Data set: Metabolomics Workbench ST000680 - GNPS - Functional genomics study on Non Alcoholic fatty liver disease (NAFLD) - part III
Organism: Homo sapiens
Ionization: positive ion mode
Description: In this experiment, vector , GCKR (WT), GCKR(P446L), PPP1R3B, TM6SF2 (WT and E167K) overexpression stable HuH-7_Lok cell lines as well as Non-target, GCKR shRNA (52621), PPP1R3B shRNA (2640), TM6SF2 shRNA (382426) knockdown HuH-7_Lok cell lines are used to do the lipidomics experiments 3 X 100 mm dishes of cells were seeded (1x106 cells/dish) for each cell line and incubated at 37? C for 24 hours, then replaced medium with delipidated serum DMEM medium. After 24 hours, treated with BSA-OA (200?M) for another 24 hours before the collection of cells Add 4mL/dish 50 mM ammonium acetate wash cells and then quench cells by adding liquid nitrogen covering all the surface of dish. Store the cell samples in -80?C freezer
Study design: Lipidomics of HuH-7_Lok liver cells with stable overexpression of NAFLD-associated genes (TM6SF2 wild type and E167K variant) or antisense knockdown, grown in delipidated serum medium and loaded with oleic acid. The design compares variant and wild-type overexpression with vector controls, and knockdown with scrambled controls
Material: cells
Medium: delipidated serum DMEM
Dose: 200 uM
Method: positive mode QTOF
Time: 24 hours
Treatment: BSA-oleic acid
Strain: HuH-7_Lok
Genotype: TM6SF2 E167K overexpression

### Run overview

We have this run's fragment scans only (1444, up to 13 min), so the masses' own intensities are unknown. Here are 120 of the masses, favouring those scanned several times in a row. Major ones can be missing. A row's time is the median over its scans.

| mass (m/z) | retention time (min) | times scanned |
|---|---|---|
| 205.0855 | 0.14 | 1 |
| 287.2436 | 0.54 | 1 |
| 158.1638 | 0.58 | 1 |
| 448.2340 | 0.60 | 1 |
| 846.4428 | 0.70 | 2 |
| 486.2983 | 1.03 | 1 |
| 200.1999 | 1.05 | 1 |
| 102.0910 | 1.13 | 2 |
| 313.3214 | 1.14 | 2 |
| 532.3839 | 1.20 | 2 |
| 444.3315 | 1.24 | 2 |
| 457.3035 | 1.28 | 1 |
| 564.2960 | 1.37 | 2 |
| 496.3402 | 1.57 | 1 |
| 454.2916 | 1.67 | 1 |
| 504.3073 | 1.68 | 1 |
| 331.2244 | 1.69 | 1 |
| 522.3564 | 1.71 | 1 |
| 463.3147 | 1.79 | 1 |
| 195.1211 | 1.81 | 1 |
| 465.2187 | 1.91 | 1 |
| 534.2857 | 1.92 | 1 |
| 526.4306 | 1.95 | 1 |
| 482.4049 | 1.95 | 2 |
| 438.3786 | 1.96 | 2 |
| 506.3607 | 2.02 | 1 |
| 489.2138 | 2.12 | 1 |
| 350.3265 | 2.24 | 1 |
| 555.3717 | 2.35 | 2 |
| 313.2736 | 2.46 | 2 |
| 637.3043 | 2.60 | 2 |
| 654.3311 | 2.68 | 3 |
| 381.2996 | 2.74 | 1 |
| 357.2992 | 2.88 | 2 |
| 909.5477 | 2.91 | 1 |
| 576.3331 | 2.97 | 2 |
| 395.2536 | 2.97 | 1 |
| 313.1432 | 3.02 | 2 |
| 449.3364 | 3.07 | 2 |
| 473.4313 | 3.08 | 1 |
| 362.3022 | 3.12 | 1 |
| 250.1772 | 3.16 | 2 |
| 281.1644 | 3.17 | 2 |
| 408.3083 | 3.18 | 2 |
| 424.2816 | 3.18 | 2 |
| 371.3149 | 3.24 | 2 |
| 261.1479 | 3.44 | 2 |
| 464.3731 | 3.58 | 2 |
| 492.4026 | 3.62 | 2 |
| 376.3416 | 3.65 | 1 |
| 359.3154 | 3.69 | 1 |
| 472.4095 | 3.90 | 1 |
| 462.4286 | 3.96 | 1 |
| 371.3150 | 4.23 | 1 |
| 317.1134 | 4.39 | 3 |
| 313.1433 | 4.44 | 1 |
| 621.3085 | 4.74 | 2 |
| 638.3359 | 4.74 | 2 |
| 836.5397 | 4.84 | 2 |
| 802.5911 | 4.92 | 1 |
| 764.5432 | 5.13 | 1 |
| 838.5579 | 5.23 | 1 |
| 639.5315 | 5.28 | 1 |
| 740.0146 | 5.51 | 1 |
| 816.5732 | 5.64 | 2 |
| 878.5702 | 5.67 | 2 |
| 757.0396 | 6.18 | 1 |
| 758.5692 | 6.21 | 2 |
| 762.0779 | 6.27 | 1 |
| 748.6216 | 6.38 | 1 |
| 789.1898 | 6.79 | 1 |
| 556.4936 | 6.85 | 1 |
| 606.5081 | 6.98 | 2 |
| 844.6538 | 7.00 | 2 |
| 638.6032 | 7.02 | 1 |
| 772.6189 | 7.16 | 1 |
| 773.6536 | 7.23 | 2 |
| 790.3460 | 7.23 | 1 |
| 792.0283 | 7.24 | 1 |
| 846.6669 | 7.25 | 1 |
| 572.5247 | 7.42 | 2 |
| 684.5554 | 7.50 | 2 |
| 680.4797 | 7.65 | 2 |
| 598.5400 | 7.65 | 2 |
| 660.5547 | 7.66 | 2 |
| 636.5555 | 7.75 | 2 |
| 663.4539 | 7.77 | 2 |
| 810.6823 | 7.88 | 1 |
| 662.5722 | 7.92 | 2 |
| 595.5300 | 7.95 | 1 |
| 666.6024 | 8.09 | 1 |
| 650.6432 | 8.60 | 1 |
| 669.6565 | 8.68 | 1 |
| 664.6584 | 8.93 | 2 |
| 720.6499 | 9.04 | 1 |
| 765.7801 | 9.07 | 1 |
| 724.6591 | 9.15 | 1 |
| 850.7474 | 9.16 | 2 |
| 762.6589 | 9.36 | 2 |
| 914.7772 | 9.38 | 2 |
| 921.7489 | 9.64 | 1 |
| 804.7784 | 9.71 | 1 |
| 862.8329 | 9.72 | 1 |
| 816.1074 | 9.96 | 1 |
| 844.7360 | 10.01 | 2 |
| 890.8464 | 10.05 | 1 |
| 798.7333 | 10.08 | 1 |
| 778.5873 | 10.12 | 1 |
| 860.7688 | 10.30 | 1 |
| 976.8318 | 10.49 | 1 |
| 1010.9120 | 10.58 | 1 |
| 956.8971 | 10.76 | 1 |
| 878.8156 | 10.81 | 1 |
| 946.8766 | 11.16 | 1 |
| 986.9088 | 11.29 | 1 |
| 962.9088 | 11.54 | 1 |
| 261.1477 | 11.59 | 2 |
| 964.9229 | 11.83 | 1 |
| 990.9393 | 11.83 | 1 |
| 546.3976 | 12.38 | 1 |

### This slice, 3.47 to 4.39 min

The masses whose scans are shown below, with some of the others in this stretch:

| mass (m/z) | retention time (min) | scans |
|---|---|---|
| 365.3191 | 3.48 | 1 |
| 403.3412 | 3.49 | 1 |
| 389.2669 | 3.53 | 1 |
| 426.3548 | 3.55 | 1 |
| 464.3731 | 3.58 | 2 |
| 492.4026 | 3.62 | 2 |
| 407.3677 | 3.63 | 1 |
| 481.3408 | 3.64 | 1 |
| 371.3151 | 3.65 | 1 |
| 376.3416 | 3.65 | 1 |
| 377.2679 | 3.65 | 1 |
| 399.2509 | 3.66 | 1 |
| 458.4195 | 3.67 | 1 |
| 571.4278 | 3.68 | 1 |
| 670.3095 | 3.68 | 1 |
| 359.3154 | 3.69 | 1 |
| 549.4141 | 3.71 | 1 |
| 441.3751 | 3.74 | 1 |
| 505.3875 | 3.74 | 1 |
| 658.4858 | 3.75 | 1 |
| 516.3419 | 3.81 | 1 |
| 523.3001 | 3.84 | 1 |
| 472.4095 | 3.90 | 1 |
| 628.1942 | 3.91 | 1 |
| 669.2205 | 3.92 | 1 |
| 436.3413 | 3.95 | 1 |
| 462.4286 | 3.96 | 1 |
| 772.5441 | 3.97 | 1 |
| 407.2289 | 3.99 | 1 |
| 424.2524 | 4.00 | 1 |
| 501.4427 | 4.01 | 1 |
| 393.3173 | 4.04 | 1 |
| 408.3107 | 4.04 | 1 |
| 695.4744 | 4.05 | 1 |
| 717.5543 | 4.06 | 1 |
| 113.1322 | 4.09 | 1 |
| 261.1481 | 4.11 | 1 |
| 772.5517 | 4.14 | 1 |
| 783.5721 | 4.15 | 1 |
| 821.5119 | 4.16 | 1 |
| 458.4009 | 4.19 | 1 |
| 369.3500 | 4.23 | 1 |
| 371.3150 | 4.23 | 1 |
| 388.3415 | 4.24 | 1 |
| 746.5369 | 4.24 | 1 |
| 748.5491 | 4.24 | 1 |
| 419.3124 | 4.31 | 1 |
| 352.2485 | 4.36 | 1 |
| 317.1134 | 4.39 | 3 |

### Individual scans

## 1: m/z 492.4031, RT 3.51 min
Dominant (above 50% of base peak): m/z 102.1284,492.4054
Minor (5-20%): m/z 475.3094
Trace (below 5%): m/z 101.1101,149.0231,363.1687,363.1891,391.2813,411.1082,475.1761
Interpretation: Small ions: 102.1284 C6H16N+. Formula candidates: C30H54NO4+, score 0.35.

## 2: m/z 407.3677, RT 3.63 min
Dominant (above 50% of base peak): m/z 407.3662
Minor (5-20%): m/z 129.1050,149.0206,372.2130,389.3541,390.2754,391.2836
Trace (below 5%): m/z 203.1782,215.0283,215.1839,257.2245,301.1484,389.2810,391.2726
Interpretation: No annotation.

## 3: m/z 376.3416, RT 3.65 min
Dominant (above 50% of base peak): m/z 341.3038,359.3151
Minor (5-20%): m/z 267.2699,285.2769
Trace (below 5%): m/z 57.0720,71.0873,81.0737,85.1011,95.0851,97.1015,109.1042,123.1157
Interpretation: Ion C21H46NO4+, likely [M+NH4]+ of C21H42O4; structure open. (p = 1.00). Class: Glycerolipids.
Peaks:
- 267.2699: C18H35O+
- 285.2769: C18H37O2+ (loss of C3H9NO2)
- 341.3038: C21H41O3+ (loss of H2O + NH3)
- 359.3151: C21H43O4+ (loss of NH3)

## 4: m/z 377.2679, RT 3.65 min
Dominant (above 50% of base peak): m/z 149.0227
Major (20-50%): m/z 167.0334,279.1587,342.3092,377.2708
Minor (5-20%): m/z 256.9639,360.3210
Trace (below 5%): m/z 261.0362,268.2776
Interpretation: Ion C23H37O4+, likely [M+H]+ of C23H36O4; structure open. (p = 0.99). Class: Benzene and substituted derivatives.
Chance of each structure for C23H36O4 [M+H]+:
- 2-O-heptan-2-yl 1-O-octyl benzene-1,2-dicarboxylate, CCCCCCCCOC(=O)c1ccccc1C(=O)OC(C)CCCCC: 0.21
- CCCCCCCCOC(=O)c1ccccc1C(=O)OC(C)CCC(C)C: 0.10
- CCCCCCCCOC(=O)c1ccccc1C(=O)OC(C(C)C)C(C)C: 0.05
- 2-pentadecoxycarbonylbenzoic acid, CCCCCCCCCCCCCCCOC(=O)c1ccccc1C(=O)O: 0.05
- none of these: 0.59
Peaks:
- 149.0227: C8H5O3+
- 167.0334: C8H7O4+
- 279.1587: C16H23O4+ (loss of C7H14)
- 377.2708: C23H37O4+ precursor

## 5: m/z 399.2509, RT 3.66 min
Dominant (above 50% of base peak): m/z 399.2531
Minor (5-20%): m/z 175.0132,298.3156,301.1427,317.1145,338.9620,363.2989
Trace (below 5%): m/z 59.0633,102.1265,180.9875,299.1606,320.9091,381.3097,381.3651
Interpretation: Elutes with scan 4, and the two masses fit one molecule, C23H36O4, as [M+H]+ there and [M+Na]+ here. That would make the ion C23H36NaO4+.

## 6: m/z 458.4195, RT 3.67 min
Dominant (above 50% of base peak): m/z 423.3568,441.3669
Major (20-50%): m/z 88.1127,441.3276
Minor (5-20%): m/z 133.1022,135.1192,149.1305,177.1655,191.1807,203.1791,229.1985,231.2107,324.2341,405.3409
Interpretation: Small ions: 88.1127 C5H14N+.

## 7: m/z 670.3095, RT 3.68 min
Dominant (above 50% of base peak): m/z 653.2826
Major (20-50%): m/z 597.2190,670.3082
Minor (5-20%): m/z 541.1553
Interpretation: Mass differences fit NH3 to 653.2826. Formula candidates: C32H48NO14+, score 0.16.

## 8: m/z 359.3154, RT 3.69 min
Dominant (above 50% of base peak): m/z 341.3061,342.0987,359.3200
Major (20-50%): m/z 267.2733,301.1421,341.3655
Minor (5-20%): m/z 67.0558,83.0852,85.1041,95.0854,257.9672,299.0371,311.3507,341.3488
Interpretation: Comes out with scan 3, and the two masses fit one molecule, C21H42O4, as [M+NH4]+ there and [M+H]+ here. A weak lead: MG 18:0, C21H42O4, [M+H]+.

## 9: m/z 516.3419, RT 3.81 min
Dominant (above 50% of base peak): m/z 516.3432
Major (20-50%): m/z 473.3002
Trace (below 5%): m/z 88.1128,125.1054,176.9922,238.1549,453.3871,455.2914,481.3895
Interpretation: Likely the lipid LPE O-20:1 (C25H52NO6P, [M+Na]+). (p = 0.71).
Peaks:
- 176.9922: C3H7NaO5P+
- 455.2914: C23H45NaO5P+ (loss of C2H7NO)
- 473.3002: C23H47NaO6P+ (loss of C2H5N)
- 516.3432: C25H52NNaO6P+ precursor

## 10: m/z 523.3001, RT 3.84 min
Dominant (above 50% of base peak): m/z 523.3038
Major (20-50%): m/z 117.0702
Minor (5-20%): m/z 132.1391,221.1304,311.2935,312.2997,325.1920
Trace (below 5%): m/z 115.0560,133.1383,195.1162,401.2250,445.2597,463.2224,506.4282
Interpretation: Small ions: 132.1391 C7H18NO+, 117.0702 C9H9+.

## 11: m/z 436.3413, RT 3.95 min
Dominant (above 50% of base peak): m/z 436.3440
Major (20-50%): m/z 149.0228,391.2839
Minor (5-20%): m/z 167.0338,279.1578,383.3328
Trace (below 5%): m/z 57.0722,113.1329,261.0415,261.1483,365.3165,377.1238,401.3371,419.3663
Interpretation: Ion C26H46NO4+, likely [M+NH4]+ of C26H42O4; structure open. (p = 0.92). Class: Benzene and substituted derivatives.
Peaks:
- 113.1329: C8H17+
- 149.0228: C8H5O3+
- 167.0338: C8H7O4+
- 279.1578: C16H23O4+
- 391.2839: C24H39O4+ (loss of C2H7N)
- 436.3440: C26H46NO4+ precursor

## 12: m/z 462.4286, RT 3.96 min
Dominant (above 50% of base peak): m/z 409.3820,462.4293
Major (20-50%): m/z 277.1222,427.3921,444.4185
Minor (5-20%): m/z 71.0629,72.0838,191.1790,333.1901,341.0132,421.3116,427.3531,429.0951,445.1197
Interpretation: Mass differences fit H2O to 444.4185, H2O + NH3 to 427.3921. Formula candidates: C30H56NO2+, score 0.79. If right, neutral C30H55NO2, [M+H]+. If C30H56NO2+: assigned ions: 444.4185 C30H54NO+, 427.3921 C30H51O+, 409.3820 C30H49+, 191.1790 C14H23+.

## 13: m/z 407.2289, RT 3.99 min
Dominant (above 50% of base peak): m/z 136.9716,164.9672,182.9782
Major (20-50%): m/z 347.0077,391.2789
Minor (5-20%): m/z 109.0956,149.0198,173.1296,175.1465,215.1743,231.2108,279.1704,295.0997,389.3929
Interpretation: Ion C20H39O4S2+, likely [M+H]+ of C20H38O4S2; structure open. This scan alone may not settle the call. (p = 0.73).
Chance of each structure for C20H38O4S2 [M+H]+:
- CCCCC(CC)COC(=O)CSSCC(=O)OCC(CC)CCCC: 0.32
- CCC(C)C(C)CCOC(=O)CSSCC(=O)OCCC(C)C(C)CC: 0.03
- none of these: 0.65
Peaks:
- 136.9716: C3H5O2S2+
- 164.9672: C4H5O3S2+
- 182.9782: C4H7O4S2+
- 231.2108: C17H27+

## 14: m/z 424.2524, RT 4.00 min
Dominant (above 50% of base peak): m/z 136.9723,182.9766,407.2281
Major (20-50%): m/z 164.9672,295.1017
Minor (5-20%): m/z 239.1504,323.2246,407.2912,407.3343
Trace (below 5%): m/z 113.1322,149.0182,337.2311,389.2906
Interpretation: Comes out with scan 13, and the two masses fit one molecule, C20H38O4S2, as [M+H]+ there and [M+NH4]+ here. The ion is then C20H42NO4S2+.
Chance of each structure for C20H38O4S2 [M+NH4]+:
- CCCCC(CC)COC(=O)CSSCC(=O)OCC(CC)CCCC: 0.29
- CC(C)CCCCCOC(=O)CSSCC(=O)OCCCCCC(C)C: 0.14
- octyl 2-[(2-octoxy-2-oxoethyl)disulfanyl]acetate, CCCCCCCCOC(=O)CSSCC(=O)OCCCCCCCC: 0.07
- CCCCC(C)CCOC(=O)CSSCC(=O)OCCC(C)CCCC: 0.04
- CC(C)CCC(C)COC(=O)CSSCC(=O)OCC(C)CCC(C)C: 0.03
- none of these: 0.43
Peaks:
- 136.9723: C3H5O2S2+
- 164.9672: C4H5O3S2+
- 295.1017: C12H23O4S2+
- 323.2246: C16H35O4S+
- 407.2281: C20H39O4S2+ (loss of NH3)

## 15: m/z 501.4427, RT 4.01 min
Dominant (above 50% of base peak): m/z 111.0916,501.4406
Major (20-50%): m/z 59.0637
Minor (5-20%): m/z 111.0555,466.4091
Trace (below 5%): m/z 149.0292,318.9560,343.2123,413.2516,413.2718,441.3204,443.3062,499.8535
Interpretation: Small ions: 111.0916 C6H11N2+, 111.0555 C5H7N2O+.

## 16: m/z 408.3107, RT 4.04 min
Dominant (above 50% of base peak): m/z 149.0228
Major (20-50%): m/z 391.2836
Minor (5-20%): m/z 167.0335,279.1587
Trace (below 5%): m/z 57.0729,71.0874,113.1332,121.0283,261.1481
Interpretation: Ion C24H42NO4+, likely [M+NH4]+ of C24H38O4; structure open. (p = 0.87). Class: Benzene and substituted derivatives.
Peaks:
- 113.1332: C8H17+
- 149.0228: C8H5O3+
- 167.0335: C8H7O4+
- 279.1587: C16H23O4+
- 391.2836: C24H39O4+ (loss of NH3)

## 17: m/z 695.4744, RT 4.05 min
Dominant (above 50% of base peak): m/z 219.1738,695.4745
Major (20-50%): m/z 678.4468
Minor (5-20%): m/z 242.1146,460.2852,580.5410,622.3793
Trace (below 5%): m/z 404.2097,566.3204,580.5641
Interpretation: Tentative composition C40H63N4O6+. (p = 0.67).
Peaks:
- 219.1738: C15H23O+
- 460.2852: C30H38NO3+
- 566.3204: C32H44N3O6+
- 678.4468: C40H60N3O6+ (loss of NH3)
- 695.4745: C40H63N4O6+ precursor

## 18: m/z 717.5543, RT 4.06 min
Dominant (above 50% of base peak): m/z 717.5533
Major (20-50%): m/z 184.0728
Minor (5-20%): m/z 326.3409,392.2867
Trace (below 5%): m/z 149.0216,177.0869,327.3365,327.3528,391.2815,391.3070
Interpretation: A weak lead: SM 34:2;O3, C39H77N2O7P, [M+H]+. (p = 0.63).
Peaks:
- 177.0869: C6H13N2O4+
- 184.0728: C5H15NO4P+
- 326.3409: C21H44NO+
- 327.3365: C20H43N2O+
- 717.5533: C39H78N2O7P+ precursor

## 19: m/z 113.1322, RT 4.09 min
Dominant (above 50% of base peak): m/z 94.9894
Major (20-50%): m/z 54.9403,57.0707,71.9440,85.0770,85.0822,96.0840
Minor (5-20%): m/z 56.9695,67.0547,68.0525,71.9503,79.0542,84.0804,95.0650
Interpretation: Mass differences fit C4H8 to 57.0707. Small ions: 57.0707 C4H9+.

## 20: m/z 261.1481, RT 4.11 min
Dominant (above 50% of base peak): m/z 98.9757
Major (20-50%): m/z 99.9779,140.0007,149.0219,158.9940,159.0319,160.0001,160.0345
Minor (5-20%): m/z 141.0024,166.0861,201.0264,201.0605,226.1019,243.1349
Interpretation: Tentative composition C16H21O3+. This scan alone may not settle the call.

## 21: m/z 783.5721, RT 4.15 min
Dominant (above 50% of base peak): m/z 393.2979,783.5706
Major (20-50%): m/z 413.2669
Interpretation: Ion C46H80NaO8+, likely [M+Na]+ of C46H80O8; structure open. (p = 0.83)

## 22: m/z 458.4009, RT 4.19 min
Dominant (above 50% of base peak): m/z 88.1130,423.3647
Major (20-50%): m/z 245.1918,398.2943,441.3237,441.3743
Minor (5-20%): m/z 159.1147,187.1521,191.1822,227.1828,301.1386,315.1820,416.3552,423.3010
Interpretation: Composition C30H52NO2+; not identified further. This scan alone may not settle the call. (p = 0.95).
Peaks:
- 88.1130: C5H14N+
- 423.3647: C30H47O+ (loss of H2O + NH3)
- 441.3743: C30H49O2+ (loss of NH3)

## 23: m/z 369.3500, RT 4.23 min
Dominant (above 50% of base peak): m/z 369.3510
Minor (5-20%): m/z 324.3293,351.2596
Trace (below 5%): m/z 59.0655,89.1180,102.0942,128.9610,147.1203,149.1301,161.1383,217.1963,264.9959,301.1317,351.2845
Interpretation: Mass differences fit CH3NO to 324.3293.

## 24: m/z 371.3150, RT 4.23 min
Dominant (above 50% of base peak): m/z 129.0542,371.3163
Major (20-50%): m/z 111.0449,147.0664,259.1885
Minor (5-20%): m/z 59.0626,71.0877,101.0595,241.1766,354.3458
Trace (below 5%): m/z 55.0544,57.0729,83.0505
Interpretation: Composition C22H43O4+; not identified further. Another ion of the same compound would help confirm this. (p = 0.97).
Peaks:
- 55.0544: C4H7+
- 101.0595: C5H9O2+
- 111.0449: C6H7O2+
- 129.0542: C6H9O3+
- 259.1885: C14H27O4+
- 371.3163: C22H43O4+ precursor

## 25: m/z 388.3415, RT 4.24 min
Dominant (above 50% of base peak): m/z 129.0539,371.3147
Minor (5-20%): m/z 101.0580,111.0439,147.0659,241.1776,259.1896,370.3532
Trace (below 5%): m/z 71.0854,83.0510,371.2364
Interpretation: Composition C22H46NO4+; not identified further. (p = 1.00). Class: Fatty Acyls.
Peaks:
- 111.0439: C6H7O2+
- 129.0539: C6H9O3+
- 147.0659: C6H11O4+
- 259.1896: C14H27O4+
- 371.3147: C22H43O4+ (loss of NH3)

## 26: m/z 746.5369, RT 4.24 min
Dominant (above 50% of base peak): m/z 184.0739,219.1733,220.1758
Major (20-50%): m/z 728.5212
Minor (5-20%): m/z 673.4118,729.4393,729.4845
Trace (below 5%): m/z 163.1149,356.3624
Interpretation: Ion C40H77NO9P+, likely [M+H]+ of C40H76NO9P; structure open. (p = 0.75).
Peaks:
- 184.0739: C5H15NO4P+
- 219.1733: C15H23O+
- 728.5212: C40H75NO8P+ (loss of H2O)

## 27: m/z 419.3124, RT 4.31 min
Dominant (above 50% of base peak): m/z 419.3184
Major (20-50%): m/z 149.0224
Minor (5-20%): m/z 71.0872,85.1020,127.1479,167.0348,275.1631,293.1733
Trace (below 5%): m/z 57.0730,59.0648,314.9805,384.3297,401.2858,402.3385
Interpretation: [M+H]+ of C26H42O4; probably Diisononyl phthalate, CC(C)CCCCCCOC(=O)c1ccccc1C(=O)OCCCCCCC(C)C or a near isomer. (p = 0.75).
Peaks:
- 85.1020: C6H13+
- 127.1479: C9H19+
- 149.0224: C8H5O3+
- 167.0348: C8H7O4+
- 275.1631: C17H23O3+
- 293.1733: C17H25O4+
- 419.3184: C26H43O4+ precursor

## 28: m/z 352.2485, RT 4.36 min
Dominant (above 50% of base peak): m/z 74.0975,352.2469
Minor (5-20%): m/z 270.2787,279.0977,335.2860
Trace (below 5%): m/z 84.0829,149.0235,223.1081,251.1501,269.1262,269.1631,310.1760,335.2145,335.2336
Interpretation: Tentative composition C20H34NO4+. This scan alone may not settle the call.

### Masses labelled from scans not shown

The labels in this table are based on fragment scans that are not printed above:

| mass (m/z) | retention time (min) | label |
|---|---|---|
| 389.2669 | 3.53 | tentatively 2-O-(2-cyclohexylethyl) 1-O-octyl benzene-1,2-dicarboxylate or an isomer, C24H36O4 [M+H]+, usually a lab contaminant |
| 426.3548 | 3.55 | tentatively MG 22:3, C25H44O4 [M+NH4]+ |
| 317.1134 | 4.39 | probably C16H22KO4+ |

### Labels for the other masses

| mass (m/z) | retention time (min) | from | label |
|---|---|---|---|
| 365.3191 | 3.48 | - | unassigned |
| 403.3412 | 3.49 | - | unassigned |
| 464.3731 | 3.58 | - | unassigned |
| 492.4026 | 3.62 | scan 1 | unassigned |
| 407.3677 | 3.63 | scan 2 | unassigned |
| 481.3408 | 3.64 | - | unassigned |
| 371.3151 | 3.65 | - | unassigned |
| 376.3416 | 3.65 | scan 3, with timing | probably [M+NH4]+ of the molecule that gives 359.3154 (tentatively MG 18:0) |
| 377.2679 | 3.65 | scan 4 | probably C23H36O4 [M+H]+ |
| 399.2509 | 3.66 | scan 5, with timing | probably [M+Na]+ of the molecule that gives 377.2679 (C23H36O4) |
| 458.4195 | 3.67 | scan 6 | unassigned |
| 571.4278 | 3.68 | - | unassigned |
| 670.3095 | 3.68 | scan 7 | unassigned |
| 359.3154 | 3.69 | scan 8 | tentatively MG 18:0, C21H42O4 [M+H]+ |
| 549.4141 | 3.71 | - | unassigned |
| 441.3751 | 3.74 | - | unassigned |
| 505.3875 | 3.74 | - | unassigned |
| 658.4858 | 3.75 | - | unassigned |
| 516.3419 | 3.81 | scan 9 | likely LPE O-20:1, C25H52NO6P [M+Na]+ |
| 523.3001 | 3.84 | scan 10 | unassigned |
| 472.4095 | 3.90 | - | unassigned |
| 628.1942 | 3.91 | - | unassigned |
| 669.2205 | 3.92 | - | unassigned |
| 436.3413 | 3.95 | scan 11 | probably C26H42O4 [M+NH4]+ |
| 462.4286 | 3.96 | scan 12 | unassigned |
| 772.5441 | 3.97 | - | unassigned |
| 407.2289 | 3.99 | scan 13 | probably C20H38O4S2 [M+H]+ |
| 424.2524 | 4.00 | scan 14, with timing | probably [M+NH4]+ of the molecule that gives 407.2289 (C20H38O4S2) |
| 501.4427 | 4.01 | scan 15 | unassigned |
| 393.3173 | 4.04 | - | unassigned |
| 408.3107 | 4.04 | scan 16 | probably C24H38O4 [M+NH4]+ |
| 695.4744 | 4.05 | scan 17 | tentatively C40H63N4O6+ |
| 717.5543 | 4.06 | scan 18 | tentatively SM 34:2;O3, C39H77N2O7P [M+H]+ |
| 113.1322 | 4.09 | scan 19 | unassigned |
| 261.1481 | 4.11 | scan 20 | tentatively C16H21O3+ |
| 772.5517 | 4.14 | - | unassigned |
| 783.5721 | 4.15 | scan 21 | probably C46H80O8 [M+Na]+ |
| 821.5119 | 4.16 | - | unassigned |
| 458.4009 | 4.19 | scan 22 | probably C30H52NO2+ |
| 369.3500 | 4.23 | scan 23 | unassigned |
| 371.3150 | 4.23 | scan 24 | probably C22H43O4+ |
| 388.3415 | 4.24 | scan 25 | C22H46NO4+ |
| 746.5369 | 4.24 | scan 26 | probably C40H76NO9P [M+H]+ |
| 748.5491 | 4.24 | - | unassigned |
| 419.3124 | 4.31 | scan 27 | likely Diisononyl phthalate or an isomer, C26H42O4 [M+H]+, usually a lab contaminant |
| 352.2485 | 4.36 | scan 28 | tentatively C20H34NO4+ |

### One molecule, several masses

- At 3.65 min, 2 masses probably come from one molecule, C23H36O4: 377.2679 [M+H]+ and 399.2509 [M+Na]+.
- At 3.69 min, 2 masses probably come from one molecule, tentatively MG 18:0 (C21H42O4): 359.3154 [M+H]+ and 376.3416 [M+NH4]+.
- At 3.99 min, 2 masses probably come from one molecule, C20H38O4S2: 407.2289 [M+H]+ and 424.2524 [M+NH4]+.